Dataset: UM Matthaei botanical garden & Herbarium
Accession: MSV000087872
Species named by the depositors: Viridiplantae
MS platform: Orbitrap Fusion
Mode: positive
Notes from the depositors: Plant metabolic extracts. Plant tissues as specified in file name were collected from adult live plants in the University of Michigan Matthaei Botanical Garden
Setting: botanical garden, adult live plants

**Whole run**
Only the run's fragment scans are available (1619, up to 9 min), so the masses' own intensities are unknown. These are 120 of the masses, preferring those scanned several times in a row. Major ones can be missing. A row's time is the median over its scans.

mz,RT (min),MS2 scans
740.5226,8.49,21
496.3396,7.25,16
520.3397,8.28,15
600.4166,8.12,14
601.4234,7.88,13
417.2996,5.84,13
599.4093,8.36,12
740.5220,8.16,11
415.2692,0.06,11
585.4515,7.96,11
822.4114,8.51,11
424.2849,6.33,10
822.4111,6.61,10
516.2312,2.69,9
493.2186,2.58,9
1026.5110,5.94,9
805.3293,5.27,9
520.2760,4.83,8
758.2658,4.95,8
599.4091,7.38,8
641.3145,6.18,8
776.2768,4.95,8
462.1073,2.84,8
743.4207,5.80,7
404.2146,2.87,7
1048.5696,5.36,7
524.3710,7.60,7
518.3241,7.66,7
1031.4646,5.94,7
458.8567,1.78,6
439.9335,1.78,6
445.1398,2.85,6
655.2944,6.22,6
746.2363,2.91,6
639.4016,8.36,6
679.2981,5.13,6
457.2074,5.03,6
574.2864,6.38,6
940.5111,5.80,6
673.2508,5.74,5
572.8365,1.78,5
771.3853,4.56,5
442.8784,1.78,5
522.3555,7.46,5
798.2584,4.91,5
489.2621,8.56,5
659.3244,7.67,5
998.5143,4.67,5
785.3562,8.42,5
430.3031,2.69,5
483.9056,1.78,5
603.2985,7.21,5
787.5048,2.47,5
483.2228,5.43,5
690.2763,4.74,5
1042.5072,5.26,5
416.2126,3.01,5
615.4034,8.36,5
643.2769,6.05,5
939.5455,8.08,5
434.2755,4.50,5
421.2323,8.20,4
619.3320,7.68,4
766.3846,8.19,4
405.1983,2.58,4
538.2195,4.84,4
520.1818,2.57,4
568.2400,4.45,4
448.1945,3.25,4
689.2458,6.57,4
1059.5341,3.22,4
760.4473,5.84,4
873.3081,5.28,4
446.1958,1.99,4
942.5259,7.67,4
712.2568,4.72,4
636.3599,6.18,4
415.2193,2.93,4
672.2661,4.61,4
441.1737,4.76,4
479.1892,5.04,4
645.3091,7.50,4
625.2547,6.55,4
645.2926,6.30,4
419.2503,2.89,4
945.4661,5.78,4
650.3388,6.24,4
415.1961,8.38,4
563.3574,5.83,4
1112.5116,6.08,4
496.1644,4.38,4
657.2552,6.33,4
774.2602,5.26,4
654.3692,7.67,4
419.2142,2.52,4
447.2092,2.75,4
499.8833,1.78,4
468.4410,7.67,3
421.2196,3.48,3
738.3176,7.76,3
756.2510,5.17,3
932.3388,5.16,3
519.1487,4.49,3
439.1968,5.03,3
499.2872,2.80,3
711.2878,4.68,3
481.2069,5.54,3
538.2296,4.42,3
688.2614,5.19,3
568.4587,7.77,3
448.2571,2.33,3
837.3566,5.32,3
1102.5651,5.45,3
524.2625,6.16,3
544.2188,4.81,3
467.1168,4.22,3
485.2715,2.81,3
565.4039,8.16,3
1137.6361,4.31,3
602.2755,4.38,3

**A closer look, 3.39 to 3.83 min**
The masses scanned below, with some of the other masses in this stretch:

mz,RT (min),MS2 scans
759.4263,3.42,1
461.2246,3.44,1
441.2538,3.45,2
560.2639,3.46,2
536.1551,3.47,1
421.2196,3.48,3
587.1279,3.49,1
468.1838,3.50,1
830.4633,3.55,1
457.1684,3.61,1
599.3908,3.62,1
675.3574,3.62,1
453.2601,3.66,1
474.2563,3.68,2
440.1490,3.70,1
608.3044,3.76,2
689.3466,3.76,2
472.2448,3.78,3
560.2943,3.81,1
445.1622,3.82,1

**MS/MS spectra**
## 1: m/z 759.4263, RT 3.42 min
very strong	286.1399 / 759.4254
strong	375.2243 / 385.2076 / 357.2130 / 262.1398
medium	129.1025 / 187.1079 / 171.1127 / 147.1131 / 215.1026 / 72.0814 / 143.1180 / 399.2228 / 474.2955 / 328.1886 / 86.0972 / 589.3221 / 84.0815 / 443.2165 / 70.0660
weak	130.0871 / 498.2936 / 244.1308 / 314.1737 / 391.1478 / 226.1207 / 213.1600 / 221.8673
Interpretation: Small ions: 147.1131 C6H15N2O2+, 143.1180 C7H15N2O+, 129.1025 C6H13N2O+, 86.0972 C5H12N+, 84.0815 C5H10N+, 72.0814 C4H10N+.

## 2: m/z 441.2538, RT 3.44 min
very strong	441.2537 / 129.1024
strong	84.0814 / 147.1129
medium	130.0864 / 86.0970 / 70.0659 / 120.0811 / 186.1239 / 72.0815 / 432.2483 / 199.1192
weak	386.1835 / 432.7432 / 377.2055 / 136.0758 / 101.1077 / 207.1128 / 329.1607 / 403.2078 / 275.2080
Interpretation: Small ions: 147.1129 C6H15N2O2+, 136.0758 C8H10NO+, 130.0864 C6H12NO2+, 129.1024 C6H13N2O+, 120.0811 C8H10N+, 86.0970 C5H12N+, 84.0814 C5H10N+, 72.0815 C4H10N+, 70.0659 C4H8N+. Often a marker: 86.0970 (leucine or isoleucine immonium), 84.0814 (lysine or pipecolate immonium), 70.0659 (proline immonium); isomers are possible.

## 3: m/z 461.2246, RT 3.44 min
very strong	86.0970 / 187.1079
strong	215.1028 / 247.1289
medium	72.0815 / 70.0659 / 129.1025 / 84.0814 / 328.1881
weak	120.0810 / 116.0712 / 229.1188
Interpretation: Small ions: 129.1025 C6H13N2O+, 86.0970 C5H12N+, 84.0814 C5H10N+, 72.0815 C4H10N+, 70.0659 C4H8N+. Often a marker: 86.0970 (leucine or isoleucine immonium); isomers are possible. Ranked ion formulas (unconfirmed): C19H33N4O9+, score 0.23.

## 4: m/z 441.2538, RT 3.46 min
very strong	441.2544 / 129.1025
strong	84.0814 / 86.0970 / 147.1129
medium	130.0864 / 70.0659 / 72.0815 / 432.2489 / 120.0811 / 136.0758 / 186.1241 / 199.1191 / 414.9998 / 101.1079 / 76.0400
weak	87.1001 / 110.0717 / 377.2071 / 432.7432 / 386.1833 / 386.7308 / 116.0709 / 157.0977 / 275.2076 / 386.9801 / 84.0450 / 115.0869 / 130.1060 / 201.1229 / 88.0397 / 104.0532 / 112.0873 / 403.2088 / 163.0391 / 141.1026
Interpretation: Small ions: 147.1129 C6H15N2O2+, 136.0758 C8H10NO+, 130.0864 C6H12NO2+, 129.1025 C6H13N2O+, 120.0811 C8H10N+, 116.0709 C5H10NO2+, 101.1079 C5H13N2+, 86.0970 C5H12N+, 84.0814 C5H10N+, 76.0400 C2H6NO2+, 72.0815 C4H10N+, 70.0659 C4H8N+. Often a marker: 86.0970 (leucine or isoleucine immonium), 84.0814 (lysine or pipecolate immonium), 70.0659 (proline immonium); isomers are possible. Ranked ion formulas (unconfirmed): C29H33N2O2+, score 0.42.

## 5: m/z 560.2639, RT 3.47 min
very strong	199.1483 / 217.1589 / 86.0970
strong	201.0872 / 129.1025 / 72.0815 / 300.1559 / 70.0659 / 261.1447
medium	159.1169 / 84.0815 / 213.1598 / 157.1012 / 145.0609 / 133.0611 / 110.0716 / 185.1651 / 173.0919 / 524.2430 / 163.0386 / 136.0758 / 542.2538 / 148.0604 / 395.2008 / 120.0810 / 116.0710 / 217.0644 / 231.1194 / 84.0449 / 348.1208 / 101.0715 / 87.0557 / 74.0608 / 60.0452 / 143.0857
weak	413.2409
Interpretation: Small ions: 173.0919 C7H13N2O3+, 159.1169 C12H15+, 157.1012 C12H13+, 145.0609 C5H9N2O3+, 143.0857 C11H11+, 136.0758 C8H10NO+, 129.1025 C6H13N2O+, 120.0810 C8H10N+, 116.0710 C5H10NO2+, 110.0716 C5H8N3+, 101.0715 C4H9N2O+, 87.0557 C3H7N2O+, 86.0970 C5H12N+, 84.0815 C5H10N+, 84.0449 C4H6NO+, 74.0608 C3H8NO+, 72.0815 C4H10N+, 70.0659 C4H8N+. Often a marker: 86.0970 (leucine or isoleucine immonium), 84.0815 (lysine or pipecolate immonium), 70.0659 (proline immonium); isomers are possible. Ranked ion formulas (unconfirmed): C25H42N3O9S+, score 0.10.

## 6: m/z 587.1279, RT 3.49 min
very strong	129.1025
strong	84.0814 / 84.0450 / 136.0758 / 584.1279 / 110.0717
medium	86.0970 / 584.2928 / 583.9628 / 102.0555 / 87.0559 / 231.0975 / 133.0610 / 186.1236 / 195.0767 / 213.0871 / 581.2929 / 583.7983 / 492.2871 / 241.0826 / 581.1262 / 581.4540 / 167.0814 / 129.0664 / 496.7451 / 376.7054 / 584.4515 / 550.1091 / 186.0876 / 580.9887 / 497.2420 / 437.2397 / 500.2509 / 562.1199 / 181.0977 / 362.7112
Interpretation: Small ions: 136.0758 C8H10NO+, 129.1025 C6H13N2O+, 129.0664 C5H9N2O2+, 110.0717 C5H8N3+, 102.0555 C4H8NO2+, 87.0559 C3H7N2O+, 86.0970 C5H12N+, 84.0814 C5H10N+, 84.0450 C4H6NO+. Often a marker: 136.0758 (tyrosine immonium), 110.0717 (histidine immonium), 86.0970 (leucine or isoleucine immonium); isomers are possible.

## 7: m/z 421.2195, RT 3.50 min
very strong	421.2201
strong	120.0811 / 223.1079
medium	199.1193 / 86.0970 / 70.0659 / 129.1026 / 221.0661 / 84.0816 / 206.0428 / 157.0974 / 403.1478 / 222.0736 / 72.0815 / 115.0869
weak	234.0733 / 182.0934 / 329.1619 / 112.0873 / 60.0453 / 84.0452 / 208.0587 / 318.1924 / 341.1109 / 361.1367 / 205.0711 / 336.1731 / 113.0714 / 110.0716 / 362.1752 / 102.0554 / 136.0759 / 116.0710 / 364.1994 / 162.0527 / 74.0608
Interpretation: Tentative composition C19H29N6O5+.
Candidates for C19H28N6O5 [M+H]+, with the chance of each:
- 11% CC(=O)NC(CCCN=C(N)N)C(=O)NC(Cc1ccccc1)C(=O)NCC(=O)O (in silico)
- 89% something else
Peak assignments:
- m/z 421.2201 precursor
- m/z 364.1994 C17H26N5O4+ (C2H3NO lost)
- m/z 329.1619 C17H21N4O3+ (C2H8N2O2 lost)
- m/z 318.1924 C16H24N5O2+
- m/z 223.1079 C11H15N2O3+
- m/z 208.0587 C8H8N4O3+•
- m/z 206.0428 C8H6N4O3+•
- m/z 199.1193 C8H15N4O2+
- m/z 182.0934 C8H12N3O2+
- m/z 157.0974 C7H13N2O2+
- m/z 136.0759 C8H10NO+
- m/z 129.1026 C6H13N2O+
- m/z 120.0811 C8H10N+
- m/z 116.0710 C5H10NO2+
- m/z 115.0869 C5H11N2O+
- m/z 113.0714 C5H9N2O+
- m/z 112.0873 C5H10N3+
- m/z 110.0716 C5H8N3+
- m/z 102.0554 C4H8NO2+
- m/z 86.0970 C5H12N+
- m/z 84.0816 C5H10N+
- m/z 84.0452 C4H6NO+
- m/z 74.0608 C3H8NO+
- m/z 72.0815 C4H10N+
- m/z 70.0659 C4H8N+
- m/z 60.0453 C2H6NO+

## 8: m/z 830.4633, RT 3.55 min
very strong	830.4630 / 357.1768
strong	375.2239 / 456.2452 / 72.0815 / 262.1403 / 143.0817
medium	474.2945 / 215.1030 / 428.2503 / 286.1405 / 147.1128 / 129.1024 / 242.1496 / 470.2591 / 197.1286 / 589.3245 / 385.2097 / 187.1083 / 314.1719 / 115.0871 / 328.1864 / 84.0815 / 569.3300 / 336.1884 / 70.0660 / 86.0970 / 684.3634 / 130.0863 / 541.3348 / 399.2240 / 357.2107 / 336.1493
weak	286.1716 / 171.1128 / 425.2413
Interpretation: Small ions: 147.1128 C6H15N2O2+, 143.0817 C6H11N2O2+, 130.0863 C6H12NO2+, 129.1024 C6H13N2O+, 115.0871 C5H11N2O+, 86.0970 C5H12N+, 84.0815 C5H10N+, 72.0815 C4H10N+.

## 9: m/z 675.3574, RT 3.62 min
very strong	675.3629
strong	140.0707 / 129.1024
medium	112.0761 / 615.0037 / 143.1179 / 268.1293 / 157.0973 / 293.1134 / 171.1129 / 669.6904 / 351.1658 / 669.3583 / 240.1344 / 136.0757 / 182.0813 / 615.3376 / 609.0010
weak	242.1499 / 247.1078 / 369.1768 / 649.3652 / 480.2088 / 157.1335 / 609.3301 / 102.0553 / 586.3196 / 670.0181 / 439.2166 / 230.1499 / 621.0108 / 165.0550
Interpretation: Mass differences fit C2H4O2 to 615.3376. Small ions: 171.1129 C8H15N2O2+, 157.0973 C7H13N2O2+, 143.1179 C7H15N2O+, 140.0707 C7H10NO2+, 136.0757 C8H10NO+, 129.1024 C6H13N2O+, 112.0761 C6H10NO+, 102.0553 C4H8NO2+. Often a marker: 136.0757 (tyrosine immonium); isomers are possible.

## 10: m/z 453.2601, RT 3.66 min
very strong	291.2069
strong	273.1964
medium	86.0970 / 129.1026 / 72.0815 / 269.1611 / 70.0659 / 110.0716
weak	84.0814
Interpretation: Tentative composition C23H37N2O7+.
Peak assignments:
- m/z 291.2069 C17H27N2O2+
- m/z 273.1964 C17H25N2O+
- m/z 269.1611 C11H25O7+
- m/z 129.1026 C6H13N2O+
- m/z 86.0970 C5H12N+
- m/z 84.0814 C5H10N+
- m/z 72.0815 C4H10N+
- m/z 70.0659 C4H8N+

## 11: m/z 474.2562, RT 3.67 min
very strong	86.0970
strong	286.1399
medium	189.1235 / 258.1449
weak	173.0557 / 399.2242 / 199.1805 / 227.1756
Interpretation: Ion C20H36N5O8+, likely [M+H]+ of C20H35N5O8; structure open.
Peak assignments:
- m/z 286.1399 C12H20N3O5+
- m/z 258.1449 C11H20N3O4+
- m/z 189.1235 C8H17N2O3+
- m/z 86.0970 C5H12N+

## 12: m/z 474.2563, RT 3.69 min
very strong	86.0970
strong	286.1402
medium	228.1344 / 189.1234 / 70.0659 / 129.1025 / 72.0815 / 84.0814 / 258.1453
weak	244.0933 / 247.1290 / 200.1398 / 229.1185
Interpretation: Ion C20H36N5O8+, likely [M+H]+ of C20H35N5O8; structure open.
Peak assignments:
- m/z 286.1402 C12H20N3O5+
- m/z 258.1453 C11H20N3O4+
- m/z 228.1344 C10H18N3O3+
- m/z 189.1234 C8H17N2O3+
- m/z 129.1025 C6H13N2O+
- m/z 86.0970 C5H12N+
- m/z 84.0814 C5H10N+
- m/z 72.0815 C4H10N+
- m/z 70.0659 C4H8N+

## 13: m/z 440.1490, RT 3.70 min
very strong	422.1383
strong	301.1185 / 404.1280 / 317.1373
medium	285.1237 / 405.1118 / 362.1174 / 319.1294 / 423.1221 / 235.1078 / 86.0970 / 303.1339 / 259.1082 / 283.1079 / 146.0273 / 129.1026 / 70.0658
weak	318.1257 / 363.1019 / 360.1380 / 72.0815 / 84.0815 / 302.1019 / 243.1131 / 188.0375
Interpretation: Ion C19H26N3O7S+, likely [M+H]+ of C19H25N3O7S; structure open.
Peak assignments:
- m/z 423.1221 C19H23N2O7S+ (NH3 lost)
- m/z 422.1383 C19H24N3O6S+ (H2O lost)
- m/z 405.1118 C19H21N2O6S+ (H2O + NH3 lost)
- m/z 404.1280 C19H22N3O5S+ (2 H2O lost)
- m/z 363.1019 C17H19N2O5S+ (C2H7NO2 lost)
- m/z 362.1174 C17H20N3O4S+ (C2H6O3 lost)
- m/z 360.1380 C18H22N3O3S+ (CH4O4 lost)
- m/z 319.1294 C16H19N2O5+
- m/z 317.1373 C16H19N3O4+•
- m/z 303.1339 C16H19N2O4+
- m/z 301.1185 C16H17N2O4+
- m/z 285.1237 C16H17N2O3+
- m/z 283.1079 C16H15N2O3+
- m/z 259.1082 C14H15N2O3+
- m/z 235.1078 C12H15N2O3+
- m/z 146.0273 C5H8NO2S+
- m/z 129.1026 C6H13N2O+
- m/z 86.0970 C5H12N+
- m/z 70.0658 C4H8N+

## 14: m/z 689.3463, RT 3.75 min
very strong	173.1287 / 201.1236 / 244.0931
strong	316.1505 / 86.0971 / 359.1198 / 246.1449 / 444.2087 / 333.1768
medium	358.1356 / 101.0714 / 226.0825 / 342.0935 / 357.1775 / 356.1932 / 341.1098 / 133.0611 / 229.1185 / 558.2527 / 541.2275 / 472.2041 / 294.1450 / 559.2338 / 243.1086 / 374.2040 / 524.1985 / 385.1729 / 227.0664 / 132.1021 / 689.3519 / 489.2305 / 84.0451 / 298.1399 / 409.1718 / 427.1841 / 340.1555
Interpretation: Ion C28H49N8O12+, likely [M+H]+ of C28H48N8O12; structure open.
Peak assignments:
- m/z 689.3519 precursor
- m/z 558.2527 C22H36N7O10+
- m/z 489.2305 C19H33N6O9+
- m/z 472.2041 C19H30N5O9+
- m/z 427.1841 C18H27N4O8+
- m/z 385.1729 C16H25N4O7+
- m/z 342.0935 C13H16N3O8+
- m/z 333.1768 C13H25N4O6+
- m/z 316.1505 C13H22N3O6+
- m/z 298.1399 C13H20N3O5+
- m/z 294.1450 C14H20N3O4+
- m/z 246.1449 C10H20N3O4+
- m/z 244.0931 C9H14N3O5+
- m/z 229.1185 C10H17N2O4+
- m/z 227.0664 C9H11N2O5+
- m/z 226.0825 C9H12N3O4+
- m/z 201.1236 C9H17N2O3+
- m/z 173.1287 C8H17N2O2+
- m/z 133.0611 C4H9N2O3+
- m/z 132.1021 C6H14NO2+
- m/z 101.0714 C4H9N2O+
- m/z 86.0971 C5H12N+
- m/z 84.0451 C4H6NO+

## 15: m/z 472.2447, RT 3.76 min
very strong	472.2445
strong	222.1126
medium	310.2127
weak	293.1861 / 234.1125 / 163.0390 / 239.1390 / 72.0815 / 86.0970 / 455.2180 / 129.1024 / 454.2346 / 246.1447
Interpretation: Tentatively O=C(C=Cc1ccc(O)c(O)c1)NCCCCNCCCNC(=O)CCc1ccc(O)c(O)c1 or a related isomer (C25H33N3O6, [M+H]+).
Candidates for C25H33N3O6 [M+H]+, with the chance of each:
- 37% O=C(C=Cc1ccc(O)c(O)c1)NCCCCNCCCNC(=O)CCc1ccc(O)c(O)c1
- 3% NCCCCN(CCCNC(=O)CCc1ccc(O)c(O)c1)C(=O)C=Cc1ccc(O)c(O)c1 (in silico)
- 60% something else
Peak assignments:
- m/z 472.2445 precursor
- m/z 455.2180 C25H31N2O6+ (NH3 lost)
- m/z 310.2127 C16H28N3O3+
- m/z 293.1861 C16H25N2O3+
- m/z 239.1390 C12H19N2O3+
- m/z 234.1125 C13H16NO3+
- m/z 222.1126 C12H16NO3+
- m/z 163.0390 C9H7O3+
- m/z 86.0970 C5H12N+
- m/z 72.0815 C4H10N+

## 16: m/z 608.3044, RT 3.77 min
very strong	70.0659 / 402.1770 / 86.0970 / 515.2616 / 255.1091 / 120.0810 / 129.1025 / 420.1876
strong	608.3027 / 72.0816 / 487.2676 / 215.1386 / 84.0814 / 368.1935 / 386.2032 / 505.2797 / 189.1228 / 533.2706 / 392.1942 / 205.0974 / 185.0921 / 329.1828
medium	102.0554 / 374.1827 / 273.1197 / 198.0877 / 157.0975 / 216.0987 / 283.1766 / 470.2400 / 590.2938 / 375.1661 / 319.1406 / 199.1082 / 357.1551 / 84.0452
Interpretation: Mass differences fit H2O to 590.2938. Small ions: 157.0975 C7H13N2O2+, 129.1025 C6H13N2O+, 120.0810 C8H10N+, 102.0554 C4H8NO2+, 86.0970 C5H12N+, 84.0814 C5H10N+, 84.0452 C4H6NO+, 72.0816 C4H10N+, 70.0659 C4H8N+. Often a marker: 120.0810 (phenylalanine immonium), 86.0970 (leucine or isoleucine immonium), 84.0814 (lysine or pipecolate immonium); isomers are possible. Ranked ion formulas (unconfirmed): C27H42N7O9+, score 0.10.

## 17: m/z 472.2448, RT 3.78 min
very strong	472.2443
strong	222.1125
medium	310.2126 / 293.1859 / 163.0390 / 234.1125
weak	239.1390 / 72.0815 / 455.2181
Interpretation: Tentatively O=C(C=Cc1ccc(O)c(O)c1)NCCCCNCCCNC(=O)CCc1ccc(O)c(O)c1 or a related isomer (C25H33N3O6, [M+H]+).
Candidates for C25H33N3O6 [M+H]+, with the chance of each:
- 34% O=C(C=Cc1ccc(O)c(O)c1)NCCCCNCCCNC(=O)CCc1ccc(O)c(O)c1
- 66% something else
Peak assignments:
- m/z 472.2443 precursor
- m/z 310.2126 C16H28N3O3+
- m/z 293.1859 C16H25N2O3+
- m/z 239.1390 C12H19N2O3+
- m/z 234.1125 C13H16NO3+
- m/z 222.1125 C12H16NO3+
- m/z 163.0390 C9H7O3+
- m/z 72.0815 C4H10N+

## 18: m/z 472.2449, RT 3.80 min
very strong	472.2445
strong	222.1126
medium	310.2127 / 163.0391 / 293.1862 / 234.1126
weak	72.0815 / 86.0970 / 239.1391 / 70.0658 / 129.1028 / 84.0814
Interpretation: Tentatively O=C(C=Cc1ccc(O)c(O)c1)NCCCCNCCCNC(=O)CCc1ccc(O)c(O)c1 or a related isomer (C25H33N3O6, [M+H]+).
Candidates for C25H33N3O6 [M+H]+, with the chance of each:
- 36% O=C(C=Cc1ccc(O)c(O)c1)NCCCCNCCCNC(=O)CCc1ccc(O)c(O)c1
- 3% NCCCCN(CCCNC(=O)CCc1ccc(O)c(O)c1)C(=O)C=Cc1ccc(O)c(O)c1 (in silico)
- 61% something else
Peak assignments:
- m/z 472.2445 precursor
- m/z 310.2127 C16H28N3O3+
- m/z 293.1862 C16H25N2O3+
- m/z 239.1391 C12H19N2O3+
- m/z 234.1126 C13H16NO3+
- m/z 222.1126 C12H16NO3+
- m/z 163.0391 C9H7O3+
- m/z 86.0970 C5H12N+
- m/z 72.0815 C4H10N+
- m/z 70.0658 C4H8N+

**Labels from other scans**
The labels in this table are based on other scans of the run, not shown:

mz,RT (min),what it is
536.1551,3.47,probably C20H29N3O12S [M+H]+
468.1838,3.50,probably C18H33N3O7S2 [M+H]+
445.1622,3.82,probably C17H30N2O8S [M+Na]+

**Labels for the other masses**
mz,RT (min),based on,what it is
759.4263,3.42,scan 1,no label
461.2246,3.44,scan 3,no label
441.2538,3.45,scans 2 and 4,no label
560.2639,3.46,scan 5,no label
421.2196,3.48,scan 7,tentatively C19H29N6O5+
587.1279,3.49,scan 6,no label
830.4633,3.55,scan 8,no label
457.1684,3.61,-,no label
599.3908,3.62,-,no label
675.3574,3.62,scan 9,no label
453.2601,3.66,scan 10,tentatively C23H37N2O7+
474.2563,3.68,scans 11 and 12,probably C20H35N5O8 [M+H]+
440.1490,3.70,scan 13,probably C19H25N3O7S [M+H]+
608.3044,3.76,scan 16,no label
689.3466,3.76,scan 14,probably C28H48N8O12 [M+H]+
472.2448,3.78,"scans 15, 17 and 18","tentatively O=C(C=Cc1ccc(O)c(O)c1)NCCCCNCCCNC(=O)CCc1ccc(O)c(O)c1 or an isomer, C25H33N3O6 [M+H]+"
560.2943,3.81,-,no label